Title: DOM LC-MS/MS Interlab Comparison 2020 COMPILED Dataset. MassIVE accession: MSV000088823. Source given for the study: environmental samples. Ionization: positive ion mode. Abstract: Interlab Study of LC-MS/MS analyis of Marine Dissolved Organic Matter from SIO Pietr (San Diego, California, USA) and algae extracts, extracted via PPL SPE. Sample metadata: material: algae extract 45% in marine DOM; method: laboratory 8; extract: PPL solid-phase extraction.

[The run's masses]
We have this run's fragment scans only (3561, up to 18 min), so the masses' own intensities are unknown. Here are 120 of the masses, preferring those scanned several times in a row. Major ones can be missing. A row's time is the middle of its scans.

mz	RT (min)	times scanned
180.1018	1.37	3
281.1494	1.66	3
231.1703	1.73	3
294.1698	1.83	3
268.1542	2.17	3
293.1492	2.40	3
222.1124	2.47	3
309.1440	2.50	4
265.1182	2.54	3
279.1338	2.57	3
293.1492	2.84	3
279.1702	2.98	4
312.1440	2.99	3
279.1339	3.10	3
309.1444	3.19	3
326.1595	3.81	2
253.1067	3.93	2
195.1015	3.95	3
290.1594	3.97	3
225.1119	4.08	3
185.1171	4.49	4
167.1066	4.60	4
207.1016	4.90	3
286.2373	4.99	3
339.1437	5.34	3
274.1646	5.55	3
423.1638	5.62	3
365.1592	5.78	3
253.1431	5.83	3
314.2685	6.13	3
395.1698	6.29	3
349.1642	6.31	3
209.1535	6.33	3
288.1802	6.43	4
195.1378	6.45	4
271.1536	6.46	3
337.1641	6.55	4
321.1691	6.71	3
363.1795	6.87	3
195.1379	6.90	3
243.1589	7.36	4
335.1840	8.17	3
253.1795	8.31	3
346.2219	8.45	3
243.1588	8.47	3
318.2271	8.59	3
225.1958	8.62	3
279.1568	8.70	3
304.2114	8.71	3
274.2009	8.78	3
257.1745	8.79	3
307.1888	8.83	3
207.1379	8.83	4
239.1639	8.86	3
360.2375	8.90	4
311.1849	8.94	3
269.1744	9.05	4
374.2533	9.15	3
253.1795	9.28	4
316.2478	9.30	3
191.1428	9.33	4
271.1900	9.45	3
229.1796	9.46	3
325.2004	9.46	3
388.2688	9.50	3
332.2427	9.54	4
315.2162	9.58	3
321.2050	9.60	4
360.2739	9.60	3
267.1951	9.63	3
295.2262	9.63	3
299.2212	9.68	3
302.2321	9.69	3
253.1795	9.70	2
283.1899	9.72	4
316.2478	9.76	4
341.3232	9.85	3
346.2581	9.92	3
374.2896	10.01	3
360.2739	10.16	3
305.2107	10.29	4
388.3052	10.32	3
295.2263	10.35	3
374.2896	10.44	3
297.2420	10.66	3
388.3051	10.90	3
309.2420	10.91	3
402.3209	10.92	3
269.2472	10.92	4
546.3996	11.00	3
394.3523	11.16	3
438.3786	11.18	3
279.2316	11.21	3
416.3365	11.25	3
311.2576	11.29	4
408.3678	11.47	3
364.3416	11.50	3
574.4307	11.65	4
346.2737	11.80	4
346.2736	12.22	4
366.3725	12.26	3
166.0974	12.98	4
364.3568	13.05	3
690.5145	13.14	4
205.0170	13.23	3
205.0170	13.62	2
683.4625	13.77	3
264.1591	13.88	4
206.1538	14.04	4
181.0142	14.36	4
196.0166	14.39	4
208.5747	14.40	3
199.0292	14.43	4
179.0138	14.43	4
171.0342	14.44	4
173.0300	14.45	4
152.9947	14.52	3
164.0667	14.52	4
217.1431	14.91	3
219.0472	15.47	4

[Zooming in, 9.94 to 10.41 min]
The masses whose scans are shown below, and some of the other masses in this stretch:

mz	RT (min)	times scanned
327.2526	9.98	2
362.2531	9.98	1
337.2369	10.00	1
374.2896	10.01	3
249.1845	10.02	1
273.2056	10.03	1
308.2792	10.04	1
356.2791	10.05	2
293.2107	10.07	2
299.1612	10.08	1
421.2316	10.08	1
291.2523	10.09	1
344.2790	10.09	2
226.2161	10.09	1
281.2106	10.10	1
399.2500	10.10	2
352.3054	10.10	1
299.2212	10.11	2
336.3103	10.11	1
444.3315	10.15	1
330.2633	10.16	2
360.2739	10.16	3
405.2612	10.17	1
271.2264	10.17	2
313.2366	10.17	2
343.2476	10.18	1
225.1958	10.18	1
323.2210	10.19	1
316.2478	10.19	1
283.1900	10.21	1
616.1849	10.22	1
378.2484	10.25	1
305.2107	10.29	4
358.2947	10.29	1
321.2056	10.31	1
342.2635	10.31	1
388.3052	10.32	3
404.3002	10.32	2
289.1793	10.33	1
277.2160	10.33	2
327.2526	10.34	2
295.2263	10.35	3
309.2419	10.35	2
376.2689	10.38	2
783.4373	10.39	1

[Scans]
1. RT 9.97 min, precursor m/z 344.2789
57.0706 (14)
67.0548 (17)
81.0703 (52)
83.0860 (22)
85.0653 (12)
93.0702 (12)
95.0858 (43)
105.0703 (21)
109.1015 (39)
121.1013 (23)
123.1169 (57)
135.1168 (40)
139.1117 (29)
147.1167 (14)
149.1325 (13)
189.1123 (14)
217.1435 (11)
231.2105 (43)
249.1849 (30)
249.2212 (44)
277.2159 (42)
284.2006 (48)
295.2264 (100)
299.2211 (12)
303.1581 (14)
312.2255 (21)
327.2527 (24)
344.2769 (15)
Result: Composition C19H38NO4+; not identified further. (p = 0.98).
Peak formulas, by exact mass:
57.0706: C4H9+
67.0548: C5H7+
81.0703: C6H9+
83.0860: C6H11+
85.0653: C5H9O+
93.0702: C7H9+
95.0858: C7H11+
105.0703: C8H9+
109.1015: C8H13+
121.1013: C9H13+
123.1169: C9H15+
135.1168: C10H15+
139.1117: C9H15O+
147.1167: C11H15+
149.1325: C11H17+
189.1123: C9H17O4+
217.1435: C11H21O4+
231.2105: C17H27+
249.1849: C16H25O2+
249.2212: C17H29O+
277.2159: C18H29O2+
295.2264: C18H31O3+
327.2527: C19H35O4+
344.2769: C19H38NO4+ precursor

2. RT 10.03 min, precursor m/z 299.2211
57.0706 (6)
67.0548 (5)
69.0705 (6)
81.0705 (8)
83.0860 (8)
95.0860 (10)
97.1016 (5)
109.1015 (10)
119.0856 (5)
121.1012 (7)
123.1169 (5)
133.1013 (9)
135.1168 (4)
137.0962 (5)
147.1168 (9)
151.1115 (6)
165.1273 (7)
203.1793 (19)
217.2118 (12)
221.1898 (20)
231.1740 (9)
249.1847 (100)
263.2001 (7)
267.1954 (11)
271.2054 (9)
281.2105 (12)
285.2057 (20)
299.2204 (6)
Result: Composition C17H31O4+; not identified further. (p = 1.00).
Peak formulas, by exact mass:
57.0706: C4H9+
67.0548: C5H7+
69.0705: C5H9+
81.0705: C6H9+
83.0860: C6H11+
95.0860: C7H11+
97.1016: C7H13+
109.1015: C8H13+
119.0856: C9H11+
121.1012: C9H13+
123.1169: C9H15+
133.1013: C10H13+
135.1168: C10H15+
137.0962: C9H13O+
147.1168: C11H15+
151.1115: C10H15O+
165.1273: C11H17O+
203.1793: C15H23+
221.1898: C15H25O+
231.1740: C16H23O+
249.1847: C16H25O2+
263.2001: C17H27O2+
267.1954: C16H27O3+
285.2057: C16H29O4+
299.2204: C17H31O4+ precursor

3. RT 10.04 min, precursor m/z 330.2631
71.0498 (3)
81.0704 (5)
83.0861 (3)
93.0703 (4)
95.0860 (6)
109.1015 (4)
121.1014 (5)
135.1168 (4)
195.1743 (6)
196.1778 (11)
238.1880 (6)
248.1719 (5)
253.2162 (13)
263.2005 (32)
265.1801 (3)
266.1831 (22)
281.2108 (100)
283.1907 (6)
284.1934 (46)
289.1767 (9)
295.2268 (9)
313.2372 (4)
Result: Ion C18H36NO4+, likely [M+NH4]+ of C18H32O4; structure open. (p = 0.99).
Peak formulas, by exact mass:
81.0704: C6H9+
95.0860: C7H11+
109.1015: C8H13+
121.1014: C9H13+
135.1168: C10H15+
195.1743: C13H23O+
253.2162: C16H29O2+
263.2005: C17H27O2+
281.2108: C17H29O3+
295.2268: C18H31O3+

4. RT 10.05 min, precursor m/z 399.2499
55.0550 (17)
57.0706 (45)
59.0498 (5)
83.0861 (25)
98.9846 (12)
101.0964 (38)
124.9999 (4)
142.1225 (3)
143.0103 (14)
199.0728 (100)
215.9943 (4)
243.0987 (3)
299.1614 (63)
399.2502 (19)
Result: Tri(butoxyethyl)phosphate, CCCCOCCOP(=O)(OCCOCCCC)OCCOCCCC; C18H39O7P, [M+H]+. No standard was run. (p = 0.97).
Peak formulas, by exact mass:
55.0550: C4H7+
57.0706: C4H9+ (piece *CCCC)
59.0498: C3H7O+
83.0861: C6H11+
98.9846: H4O4P+
101.0964: C6H13O+ (piece *CCOCCCC)
143.0103: C2H8O5P+
199.0728: C6H16O5P+
299.1614: C12H28O6P+ (piece *OP(=O)(OCCOCCCC)OCCOCCCC)
399.2502: C18H40O7P+ precursor
Chance of each structure for C18H39O7P [M+H]+:
Tri(butoxyethyl)phosphate, CCCCOCCOP(=O)(OCCOCCCC)OCCOCCCC (97%)
none of these (3%)

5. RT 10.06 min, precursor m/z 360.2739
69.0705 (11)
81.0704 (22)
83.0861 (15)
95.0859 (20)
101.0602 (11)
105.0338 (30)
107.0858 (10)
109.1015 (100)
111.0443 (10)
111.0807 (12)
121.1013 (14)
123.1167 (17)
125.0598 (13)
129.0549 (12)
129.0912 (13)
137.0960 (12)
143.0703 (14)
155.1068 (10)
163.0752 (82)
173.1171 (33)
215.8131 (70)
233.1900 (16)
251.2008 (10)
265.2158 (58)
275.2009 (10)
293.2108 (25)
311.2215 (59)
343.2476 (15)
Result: Ion C19H38NO5+, likely [M+NH4]+ of C19H34O5; structure open. (p = 0.95).
Peak formulas, by exact mass:
69.0705: C5H9+
81.0704: C6H9+
83.0861: C6H11+
95.0859: C7H11+
101.0602: C5H9O2+
105.0338: C7H5O+
107.0858: C8H11+
109.1015: C8H13+
111.0443: C6H7O2+
111.0807: C7H11O+
121.1013: C9H13+
123.1167: C9H15+
125.0598: C7H9O2+
129.0549: C6H9O3+
129.0912: C7H13O2+
137.0960: C9H13O+
143.0703: C7H11O3+
155.1068: C9H15O2+
163.0752: C10H11O2+
173.1171: C9H17O3+
233.1900: C16H25O+
251.2008: C16H27O2+
265.2158: C17H29O2+
275.2009: C18H27O2+
293.2108: C18H29O3+
311.2215: C18H31O4+
343.2476: C19H35O5+

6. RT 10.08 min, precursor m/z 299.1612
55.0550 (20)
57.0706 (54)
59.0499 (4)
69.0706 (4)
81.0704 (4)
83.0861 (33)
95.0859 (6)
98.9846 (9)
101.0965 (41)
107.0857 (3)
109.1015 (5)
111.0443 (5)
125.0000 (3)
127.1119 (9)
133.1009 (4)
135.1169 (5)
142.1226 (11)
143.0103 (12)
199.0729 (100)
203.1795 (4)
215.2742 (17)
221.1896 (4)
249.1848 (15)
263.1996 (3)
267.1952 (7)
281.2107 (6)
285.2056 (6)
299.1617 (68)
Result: Bis(2-butoxyethyl) hydrogen phosphate, CCCCOCCOP(=O)(O)OCCOCCCC; C12H27O6P, [M+H]+. No standard was run. (p = 0.94).
Peak formulas, by exact mass:
55.0550: C4H7+
57.0706: C4H9+ (piece *CCCC)
59.0499: C3H7O+
83.0861: C6H11+
95.0859: C7H11+
98.9846: H4O4P+
101.0965: C6H13O+ (piece *CCOCCCC)
109.1015: C8H13+
111.0443: C6H7O2+
127.1119: C8H15O+
133.1009: C10H13+
135.1169: C10H15+
143.0103: C2H8O5P+
199.0729: C6H16O5P+ (piece *OP(=O)(O)OCCOCCCC)
299.1617: C12H28O6P+ precursor
Chance of each structure for C12H27O6P [M+H]+:
Bis(2-butoxyethyl) hydrogen phosphate, CCCCOCCOP(=O)(O)OCCOCCCC (94%)
none of these (6%)

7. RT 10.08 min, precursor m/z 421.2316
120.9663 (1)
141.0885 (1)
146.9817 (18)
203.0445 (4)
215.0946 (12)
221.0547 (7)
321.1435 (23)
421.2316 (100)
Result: Comes out with scan 4, and the two masses fit one molecule, C18H39O7P, as [M+H]+ there and [M+Na]+ here. That would make the ion C18H39NaO7P+.
Peak formulas, by exact mass:
141.0885: C6H14NaO2+
146.9817: C2H5NaO4P+
203.0445: C6H13NaO4P+
221.0547: C6H15NaO5P+
321.1435: C12H27NaO6P+
421.2316: C18H39NaO7P+ precursor
Chance of each structure for C18H39O7P [M+Na]+:
Tri(butoxyethyl)phosphate, CCCCOCCOP(=O)(OCCOCCCC)OCCOCCCC (17%)
none of these (83%)

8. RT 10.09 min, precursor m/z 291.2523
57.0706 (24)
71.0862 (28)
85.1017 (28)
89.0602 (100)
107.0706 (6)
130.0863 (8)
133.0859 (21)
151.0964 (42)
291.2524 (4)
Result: Ion C16H35O4+, likely [M+H]+ of C16H34O4; structure open. (p = 0.96). Class: Organooxygen compounds.
Peak formulas, by exact mass:
57.0706: C4H9+
71.0862: C5H11+
85.1017: C6H13+
107.0706: C4H11O3+
151.0964: C6H15O4+
291.2524: C16H35O4+ precursor

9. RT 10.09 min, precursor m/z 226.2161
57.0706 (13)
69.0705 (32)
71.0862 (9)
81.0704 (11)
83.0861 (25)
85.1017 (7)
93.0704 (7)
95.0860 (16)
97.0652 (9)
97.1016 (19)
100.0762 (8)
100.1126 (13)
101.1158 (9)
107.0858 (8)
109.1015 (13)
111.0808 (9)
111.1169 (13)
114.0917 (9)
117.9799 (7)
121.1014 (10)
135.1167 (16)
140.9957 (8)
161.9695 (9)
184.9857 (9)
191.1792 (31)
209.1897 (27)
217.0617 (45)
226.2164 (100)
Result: Composition C14H28NO+; not identified further. (p = 1.00). Class: Fatty Acyls.
Peak formulas, by exact mass:
57.0706: C4H9+
69.0705: C5H9+
71.0862: C5H11+
81.0704: C6H9+
83.0861: C6H11+
85.1017: C6H13+
93.0704: C7H9+
95.0860: C7H11+
97.0652: C6H9O+
97.1016: C7H13+
100.0762: C5H10NO+
100.1126: C6H14N+
107.0858: C8H11+
109.1015: C8H13+
111.0808: C7H11O+
111.1169: C8H15+
114.0917: C6H12NO+
121.1014: C9H13+
191.1792: C14H23+
209.1897: C14H25O+
226.2164: C14H28NO+ precursor

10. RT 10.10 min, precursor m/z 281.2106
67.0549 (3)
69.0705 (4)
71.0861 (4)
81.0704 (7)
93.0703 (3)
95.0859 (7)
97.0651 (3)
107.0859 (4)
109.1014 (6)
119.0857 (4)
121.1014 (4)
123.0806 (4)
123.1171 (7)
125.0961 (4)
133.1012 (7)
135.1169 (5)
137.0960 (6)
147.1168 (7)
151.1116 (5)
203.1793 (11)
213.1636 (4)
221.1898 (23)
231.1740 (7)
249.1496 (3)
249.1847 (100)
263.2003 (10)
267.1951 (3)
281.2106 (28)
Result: Composition C17H29O3+; not identified further. (p = 1.00).
Peak formulas, by exact mass:
81.0704: C6H9+
95.0859: C7H11+
107.0859: C8H11+
109.1014: C8H13+
119.0857: C9H11+
121.1014: C9H13+
123.0806: C8H11O+
123.1171: C9H15+
133.1012: C10H13+
135.1169: C10H15+
137.0960: C9H13O+
147.1168: C11H15+
151.1116: C10H15O+
203.1793: C15H23+
221.1898: C15H25O+
231.1740: C16H23O+
249.1847: C16H25O2+
263.2003: C17H27O2+
281.2106: C17H29O3+ precursor

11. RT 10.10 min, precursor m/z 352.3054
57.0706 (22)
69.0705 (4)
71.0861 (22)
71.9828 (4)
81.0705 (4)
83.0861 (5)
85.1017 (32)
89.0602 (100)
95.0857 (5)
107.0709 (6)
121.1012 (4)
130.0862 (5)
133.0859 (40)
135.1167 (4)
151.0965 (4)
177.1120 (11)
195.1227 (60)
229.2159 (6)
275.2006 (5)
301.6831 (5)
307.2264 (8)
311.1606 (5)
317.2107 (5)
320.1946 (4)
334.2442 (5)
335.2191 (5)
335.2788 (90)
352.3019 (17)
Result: Ion C18H42NO5+, likely [M+NH4]+ of C18H38O5; structure open. (p = 0.95). Class: Organooxygen compounds.
Peak formulas, by exact mass:
57.0706: C4H9+
69.0705: C5H9+
71.0861: C5H11+
81.0705: C6H9+
83.0861: C6H11+
85.1017: C6H13+
95.0857: C7H11+
107.0709: C4H11O3+
121.1012: C9H13+
135.1167: C10H15+
151.0965: C6H15O4+
195.1227: C8H19O5+
335.2788: C18H39O5+
Chance of each structure for C18H38O5 [M+NH4]+:
2-[2-[2-(2-decoxyethoxy)ethoxy]ethoxy]ethanol, CCCCCCCCCCOCCOCCOCCOCCO (37%)
2-[2-[2-[2-(8-methylnonoxy)ethoxy]ethoxy]ethoxy]ethanol, CC(C)CCCCCCCOCCOCCOCCOCCO (5%)
none of these (58%)

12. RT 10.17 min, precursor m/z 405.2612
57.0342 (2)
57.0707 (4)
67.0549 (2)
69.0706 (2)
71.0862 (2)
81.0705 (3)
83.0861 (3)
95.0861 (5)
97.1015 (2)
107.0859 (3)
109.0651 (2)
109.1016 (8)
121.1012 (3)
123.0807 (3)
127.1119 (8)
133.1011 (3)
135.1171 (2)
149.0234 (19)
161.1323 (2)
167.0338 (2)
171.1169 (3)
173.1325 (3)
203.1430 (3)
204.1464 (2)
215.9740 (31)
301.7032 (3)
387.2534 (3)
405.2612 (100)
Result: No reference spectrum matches. No confident formula. By mass alone: 173.1325 C13H17+, 171.1169 C13H15+, 167.0338 C8H7O4+, 161.1323 C12H17+, 135.1171 C10H15+, 133.1011 C10H13+, 127.1119 C8H15O+, 123.0807 C8H11O+, 121.1012 C9H13+, 109.1016 C8H13+, 109.0651 C7H9O+, 107.0859 C8H11+, 97.1015 C7H13+, 95.0861 C7H11+, 83.0861 C6H11+.

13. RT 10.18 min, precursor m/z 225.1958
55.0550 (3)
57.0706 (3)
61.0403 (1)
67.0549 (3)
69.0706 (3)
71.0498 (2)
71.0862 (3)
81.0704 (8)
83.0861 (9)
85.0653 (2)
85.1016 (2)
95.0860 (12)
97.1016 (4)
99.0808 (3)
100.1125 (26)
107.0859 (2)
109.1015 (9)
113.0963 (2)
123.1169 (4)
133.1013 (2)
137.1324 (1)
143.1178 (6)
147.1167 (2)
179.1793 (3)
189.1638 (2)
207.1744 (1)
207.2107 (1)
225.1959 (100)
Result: Ion C13H25N2O+, likely [M+H]+ of C13H24N2O; structure open. (p = 0.97).
Peak formulas, by exact mass:
55.0550: C4H7+
57.0706: C4H9+
67.0549: C5H7+
69.0706: C5H9+
71.0498: C4H7O+
71.0862: C5H11+
81.0704: C6H9+
83.0861: C6H11+
85.0653: C5H9O+
85.1016: C6H13+
95.0860: C7H11+
97.1016: C7H13+
99.0808: C6H11O+
100.1125: C6H14N+
107.0859: C8H11+
109.1015: C8H13+
113.0963: C7H13O+
123.1169: C9H15+
133.1013: C10H13+
137.1324: C10H17+
143.1178: C7H15N2O+
147.1167: C11H15+
225.1959: C13H25N2O+ precursor
Chance of each structure for C13H24N2O [M+H]+:
Dicyclohexylurea, O=C(NC1CCCCC1)NC1CCCCC1 (11%)
none of these (89%)

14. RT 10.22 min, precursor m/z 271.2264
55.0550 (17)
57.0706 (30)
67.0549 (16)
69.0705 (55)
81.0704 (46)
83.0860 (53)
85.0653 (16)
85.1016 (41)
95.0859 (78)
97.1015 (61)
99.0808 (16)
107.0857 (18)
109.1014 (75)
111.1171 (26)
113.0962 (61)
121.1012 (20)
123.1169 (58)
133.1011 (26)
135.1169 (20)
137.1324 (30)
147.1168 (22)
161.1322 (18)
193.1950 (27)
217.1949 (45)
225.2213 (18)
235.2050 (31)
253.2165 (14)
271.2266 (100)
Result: Level 3: related to the [M+H-H2O]+ ion of 9,10-Dihydroxystearic acid, CCCCCCCCC(O)C(O)CCCCCCCC(=O)O, with -C2H4 (-28.0313 Da). Ion formula C16H31O3+. The scaffold is a hypothesis.
Peak formulas, by exact mass:
55.0550: C4H7+
57.0706: C4H9+
67.0549: C5H7+
69.0705: C5H9+
81.0704: C6H9+
83.0860: C6H11+
85.1016: C6H13+
95.0859: C7H11+
97.1015: C7H13+
109.1014: C8H13+
111.1171: C8H15+
113.0962: C7H13O+
123.1169: C9H15+
133.1011: C10H13+
147.1168: C11H15+
217.1949: C16H25+
225.2213: C15H29O+
235.2050: C16H27O+
271.2266: C16H31O3+ precursor

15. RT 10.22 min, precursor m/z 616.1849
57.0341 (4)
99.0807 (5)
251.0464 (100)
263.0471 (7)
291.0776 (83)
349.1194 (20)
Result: Tentatively CC(COP(=O)(Oc1ccccc1)Oc1ccccc1)OC(C)COP(=O)(Oc1ccccc1)Oc1ccccc1 or a related isomer (C30H32O9P2, [M+NH4]+). (p = 0.51). Class: Organic phosphoric acids and derivatives.
Peak formulas, by exact mass:
57.0341: C3H5O+
99.0807: C6H11O+
251.0464: C12H12O4P+
263.0471: C13H12O4P+
291.0776: C15H16O4P+
349.1194: C18H22O5P+
Chance of each structure for C30H32O9P2 [M+NH4]+:
CC(COP(=O)(Oc1ccccc1)Oc1ccccc1)OC(C)COP(=O)(Oc1ccccc1)Oc1ccccc1 (11%)
O=P(OCCCOCCCOP(=O)(Oc1ccccc1)Oc1ccccc1)(Oc1ccccc1)Oc1ccccc1 (in silico) (8%)
CC(COCC(C)OP(=O)(Oc1ccccc1)Oc1ccccc1)OP(=O)(Oc1ccccc1)Oc1ccccc1 (in silico) (7%)
none of these (74%)

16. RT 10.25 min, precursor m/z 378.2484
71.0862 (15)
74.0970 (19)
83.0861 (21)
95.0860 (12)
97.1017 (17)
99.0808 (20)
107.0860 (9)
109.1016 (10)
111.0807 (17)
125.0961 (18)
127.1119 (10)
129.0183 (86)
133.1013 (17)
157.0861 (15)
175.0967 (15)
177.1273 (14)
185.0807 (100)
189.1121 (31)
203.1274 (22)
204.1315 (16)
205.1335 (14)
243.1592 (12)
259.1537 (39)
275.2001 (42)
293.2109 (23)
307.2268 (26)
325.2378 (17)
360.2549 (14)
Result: [M+NH4]+ of C18H32O7; best candidate, uncertain: Tributyl citrate, CCCCOC(=O)CC(O)(CC(=O)OCCCC)C(=O)OCCCC. (p = 0.58). Class: Carboxylic acids and derivatives.
Peak formulas, by exact mass:
71.0862: C5H11+
83.0861: C6H11+
95.0860: C7H11+
97.1017: C7H13+
99.0808: C6H11O+
107.0860: C8H11+
109.1016: C8H13+
111.0807: C7H11O+
125.0961: C8H13O+
127.1119: C8H15O+
129.0183: C5H5O4+
133.1013: C10H13+
157.0861: C8H13O3+
175.0967: C8H15O4+
177.1273: C12H17O+
185.0807: C9H13O4+
189.1121: C9H17O4+
203.1274: C10H19O4+
243.1592: C13H23O4+
259.1537: C13H23O5+
Chance of each structure for C18H32O7 [M+NH4]+:
Tributyl citrate, CCCCOC(=O)CC(O)(CC(=O)OCCCC)C(=O)OCCCC (58%)
tris(2-methylpropyl) 2-hydroxypropane-1,2,3-tricarboxylate, CC(C)COC(=O)CC(O)(CC(=O)OCC(C)C)C(=O)OCC(C)C (5%)
none of these (37%)

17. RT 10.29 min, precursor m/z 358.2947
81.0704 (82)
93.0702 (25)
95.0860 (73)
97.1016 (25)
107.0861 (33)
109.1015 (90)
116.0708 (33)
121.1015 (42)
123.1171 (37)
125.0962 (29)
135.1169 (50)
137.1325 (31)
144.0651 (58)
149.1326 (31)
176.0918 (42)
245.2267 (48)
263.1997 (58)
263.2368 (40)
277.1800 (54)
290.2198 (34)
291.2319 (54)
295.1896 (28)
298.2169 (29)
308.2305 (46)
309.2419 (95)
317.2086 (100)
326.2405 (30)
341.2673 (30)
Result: Tentative composition C20H40NO4+. (p = 0.60).
Peak formulas, by exact mass:
81.0704: C6H9+
93.0702: C7H9+
95.0860: C7H11+
97.1016: C7H13+
107.0861: C8H11+
109.1015: C8H13+
116.0708: C5H10NO2+
121.1015: C9H13+
123.1171: C9H15+
125.0962: C8H13O+
135.1169: C10H15+
137.1325: C10H17+
144.0651: C6H10NO3+
149.1326: C11H17+
176.0918: C7H14NO4+
245.2267: C18H29+
263.2368: C18H31O+
291.2319: C19H31O2+
309.2419: C19H33O3+

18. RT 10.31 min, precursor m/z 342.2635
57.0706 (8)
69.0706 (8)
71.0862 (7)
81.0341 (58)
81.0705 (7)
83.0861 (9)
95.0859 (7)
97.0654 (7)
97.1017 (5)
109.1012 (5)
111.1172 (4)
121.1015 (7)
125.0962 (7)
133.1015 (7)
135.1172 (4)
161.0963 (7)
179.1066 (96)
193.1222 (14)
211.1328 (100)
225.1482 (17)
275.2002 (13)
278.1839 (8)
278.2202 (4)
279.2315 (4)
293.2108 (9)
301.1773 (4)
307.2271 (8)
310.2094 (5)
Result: Composition C19H36NO4+; not identified further. (p = 0.95).
Peak formulas, by exact mass:
57.0706: C4H9+
69.0706: C5H9+
71.0862: C5H11+
81.0341: C5H5O+
81.0705: C6H9+
83.0861: C6H11+
95.0859: C7H11+
97.0654: C6H9O+
97.1017: C7H13+
109.1012: C8H13+
121.1015: C9H13+
125.0962: C8H13O+
133.1015: C10H13+
161.0963: C11H13O+
179.1066: C11H15O2+
211.1328: C12H19O3+
225.1482: C13H21O3+
275.2002: C18H27O2+
293.2108: C18H29O3+
307.2271: C19H31O3+

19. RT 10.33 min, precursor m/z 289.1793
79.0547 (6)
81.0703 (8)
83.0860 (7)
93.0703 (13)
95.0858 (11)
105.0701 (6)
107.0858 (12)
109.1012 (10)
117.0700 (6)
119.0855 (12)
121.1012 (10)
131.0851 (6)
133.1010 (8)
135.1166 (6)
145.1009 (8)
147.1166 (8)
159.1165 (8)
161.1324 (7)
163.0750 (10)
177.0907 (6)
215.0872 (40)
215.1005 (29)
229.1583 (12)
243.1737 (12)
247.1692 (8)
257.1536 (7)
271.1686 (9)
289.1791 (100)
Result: Composition C18H25O3+; not identified further. (p = 0.99).
Peak formulas, by exact mass:
79.0547: C6H7+
81.0703: C6H9+
83.0860: C6H11+
93.0703: C7H9+
95.0858: C7H11+
105.0701: C8H9+
107.0858: C8H11+
109.1012: C8H13+
117.0700: C9H9+
119.0855: C9H11+
121.1012: C9H13+
131.0851: C10H11+
133.1010: C10H13+
135.1166: C10H15+
145.1009: C11H13+
147.1166: C11H15+
159.1165: C12H15+
161.1324: C12H17+
163.0750: C10H11O2+
177.0907: C11H13O2+
229.1583: C16H21O+
243.1737: C17H23O+
247.1692: C16H23O2+
257.1536: C17H21O2+
289.1791: C18H25O3+ precursor

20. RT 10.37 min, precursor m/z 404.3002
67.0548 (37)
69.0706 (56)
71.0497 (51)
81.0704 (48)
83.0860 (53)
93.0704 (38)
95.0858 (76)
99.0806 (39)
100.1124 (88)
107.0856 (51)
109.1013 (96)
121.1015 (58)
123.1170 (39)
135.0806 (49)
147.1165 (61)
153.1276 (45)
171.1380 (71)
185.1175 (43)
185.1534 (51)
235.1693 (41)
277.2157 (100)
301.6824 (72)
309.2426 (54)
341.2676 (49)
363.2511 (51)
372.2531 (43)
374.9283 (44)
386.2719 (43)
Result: Composition C21H42NO6+; not identified further. This scan alone may not settle the call. (p = 0.96).
Peak formulas, by exact mass:
67.0548: C5H7+
69.0706: C5H9+
71.0497: C4H7O+
81.0704: C6H9+
83.0860: C6H11+
93.0704: C7H9+
95.0858: C7H11+
99.0806: C6H11O+
107.0856: C8H11+
109.1013: C8H13+
121.1015: C9H13+
123.1170: C9H15+
135.0806: C9H11O+
147.1165: C11H15+
153.1276: C10H17O+
171.1380: C10H19O2+
185.1175: C10H17O3+
185.1534: C11H21O2+
277.2157: C18H29O2+
309.2426: C19H33O3+

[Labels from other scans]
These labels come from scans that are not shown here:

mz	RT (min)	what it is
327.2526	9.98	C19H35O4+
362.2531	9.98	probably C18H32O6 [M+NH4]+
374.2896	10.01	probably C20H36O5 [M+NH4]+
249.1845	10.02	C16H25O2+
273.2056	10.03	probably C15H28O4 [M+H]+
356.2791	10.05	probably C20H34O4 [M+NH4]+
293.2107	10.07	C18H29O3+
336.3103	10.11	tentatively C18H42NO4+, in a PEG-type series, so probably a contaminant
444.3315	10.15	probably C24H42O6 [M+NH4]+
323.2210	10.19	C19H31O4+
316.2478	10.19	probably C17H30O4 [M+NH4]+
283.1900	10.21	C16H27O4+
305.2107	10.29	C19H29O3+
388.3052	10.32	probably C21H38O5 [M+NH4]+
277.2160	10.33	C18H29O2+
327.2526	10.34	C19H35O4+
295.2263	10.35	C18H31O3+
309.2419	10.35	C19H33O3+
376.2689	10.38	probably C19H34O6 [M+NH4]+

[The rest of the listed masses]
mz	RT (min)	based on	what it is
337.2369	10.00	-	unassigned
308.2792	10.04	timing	probably [M+NH4]+ of the molecule that gives 291.2523 (C16H34O4)
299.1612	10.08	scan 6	Bis(2-butoxyethyl) hydrogen phosphate, C12H27O6P [M+H]+, usually a lab contaminant
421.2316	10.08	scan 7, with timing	probably [M+Na]+ of the molecule that gives 399.2500 (Tri(butoxyethyl)phosphate), usually a lab contaminant
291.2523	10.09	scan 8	probably C16H34O4 [M+H]+
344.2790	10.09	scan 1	C19H38NO4+
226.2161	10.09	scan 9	C14H28NO+
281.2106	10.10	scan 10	C17H29O3+
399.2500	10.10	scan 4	Tri(butoxyethyl)phosphate, C18H39O7P [M+H]+, usually a lab contaminant
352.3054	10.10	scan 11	probably C18H38O5 [M+NH4]+
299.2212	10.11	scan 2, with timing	probably [M+H]+ of the molecule that gives 316.2478 (C17H30O4)
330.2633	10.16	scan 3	probably C18H32O4 [M+NH4]+
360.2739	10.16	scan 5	probably C19H34O5 [M+NH4]+
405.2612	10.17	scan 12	unassigned
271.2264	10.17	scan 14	C16H31O3+
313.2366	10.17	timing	probably [M+H]+ of the molecule that gives 330.2633 (C18H32O4)
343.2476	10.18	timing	probably [M+H]+ of the molecule that gives 360.2739 (C19H34O5)
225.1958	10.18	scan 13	probably C13H24N2O [M+H]+
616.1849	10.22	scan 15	tentatively CC(COP(=O)(Oc1ccccc1)Oc1ccccc1)OC(C)COP(=O)(Oc1ccccc1)Oc1ccccc1 or an isomer, C30H32O9P2 [M+NH4]+, usually a lab contaminant
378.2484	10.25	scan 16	tentatively Tributyl citrate, C18H32O7 [M+NH4]+, usually a lab contaminant
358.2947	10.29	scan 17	tentatively C20H40NO4+
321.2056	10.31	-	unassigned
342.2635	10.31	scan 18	C19H36NO4+
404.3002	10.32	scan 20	probably C21H42NO6+
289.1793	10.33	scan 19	C18H25O3+
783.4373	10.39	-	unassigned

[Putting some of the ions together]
- At 10.09 min, 2 masses probably come from one molecule, C16H34O4: 291.2523 [M+H]+ and 308.2792 [M+NH4]+.
- At 10.10 min, 2 masses probably come from one molecule, Tri(butoxyethyl)phosphate (C18H39O7P), usually a lab contaminant: 399.2500 [M+H]+ and 421.2316 [M+Na]+.
- At 10.16 min, 2 masses probably come from one molecule, C18H32O4: 330.2633 [M+NH4]+ and 313.2366 [M+H]+.
- At 10.16 min, 2 masses probably come from one molecule, C19H34O5: 360.2739 [M+NH4]+ and 343.2476 [M+H]+.
- At 10.19 min, 2 masses probably come from one molecule, C17H30O4: 316.2478 [M+NH4]+ and 299.2212 [M+H]+.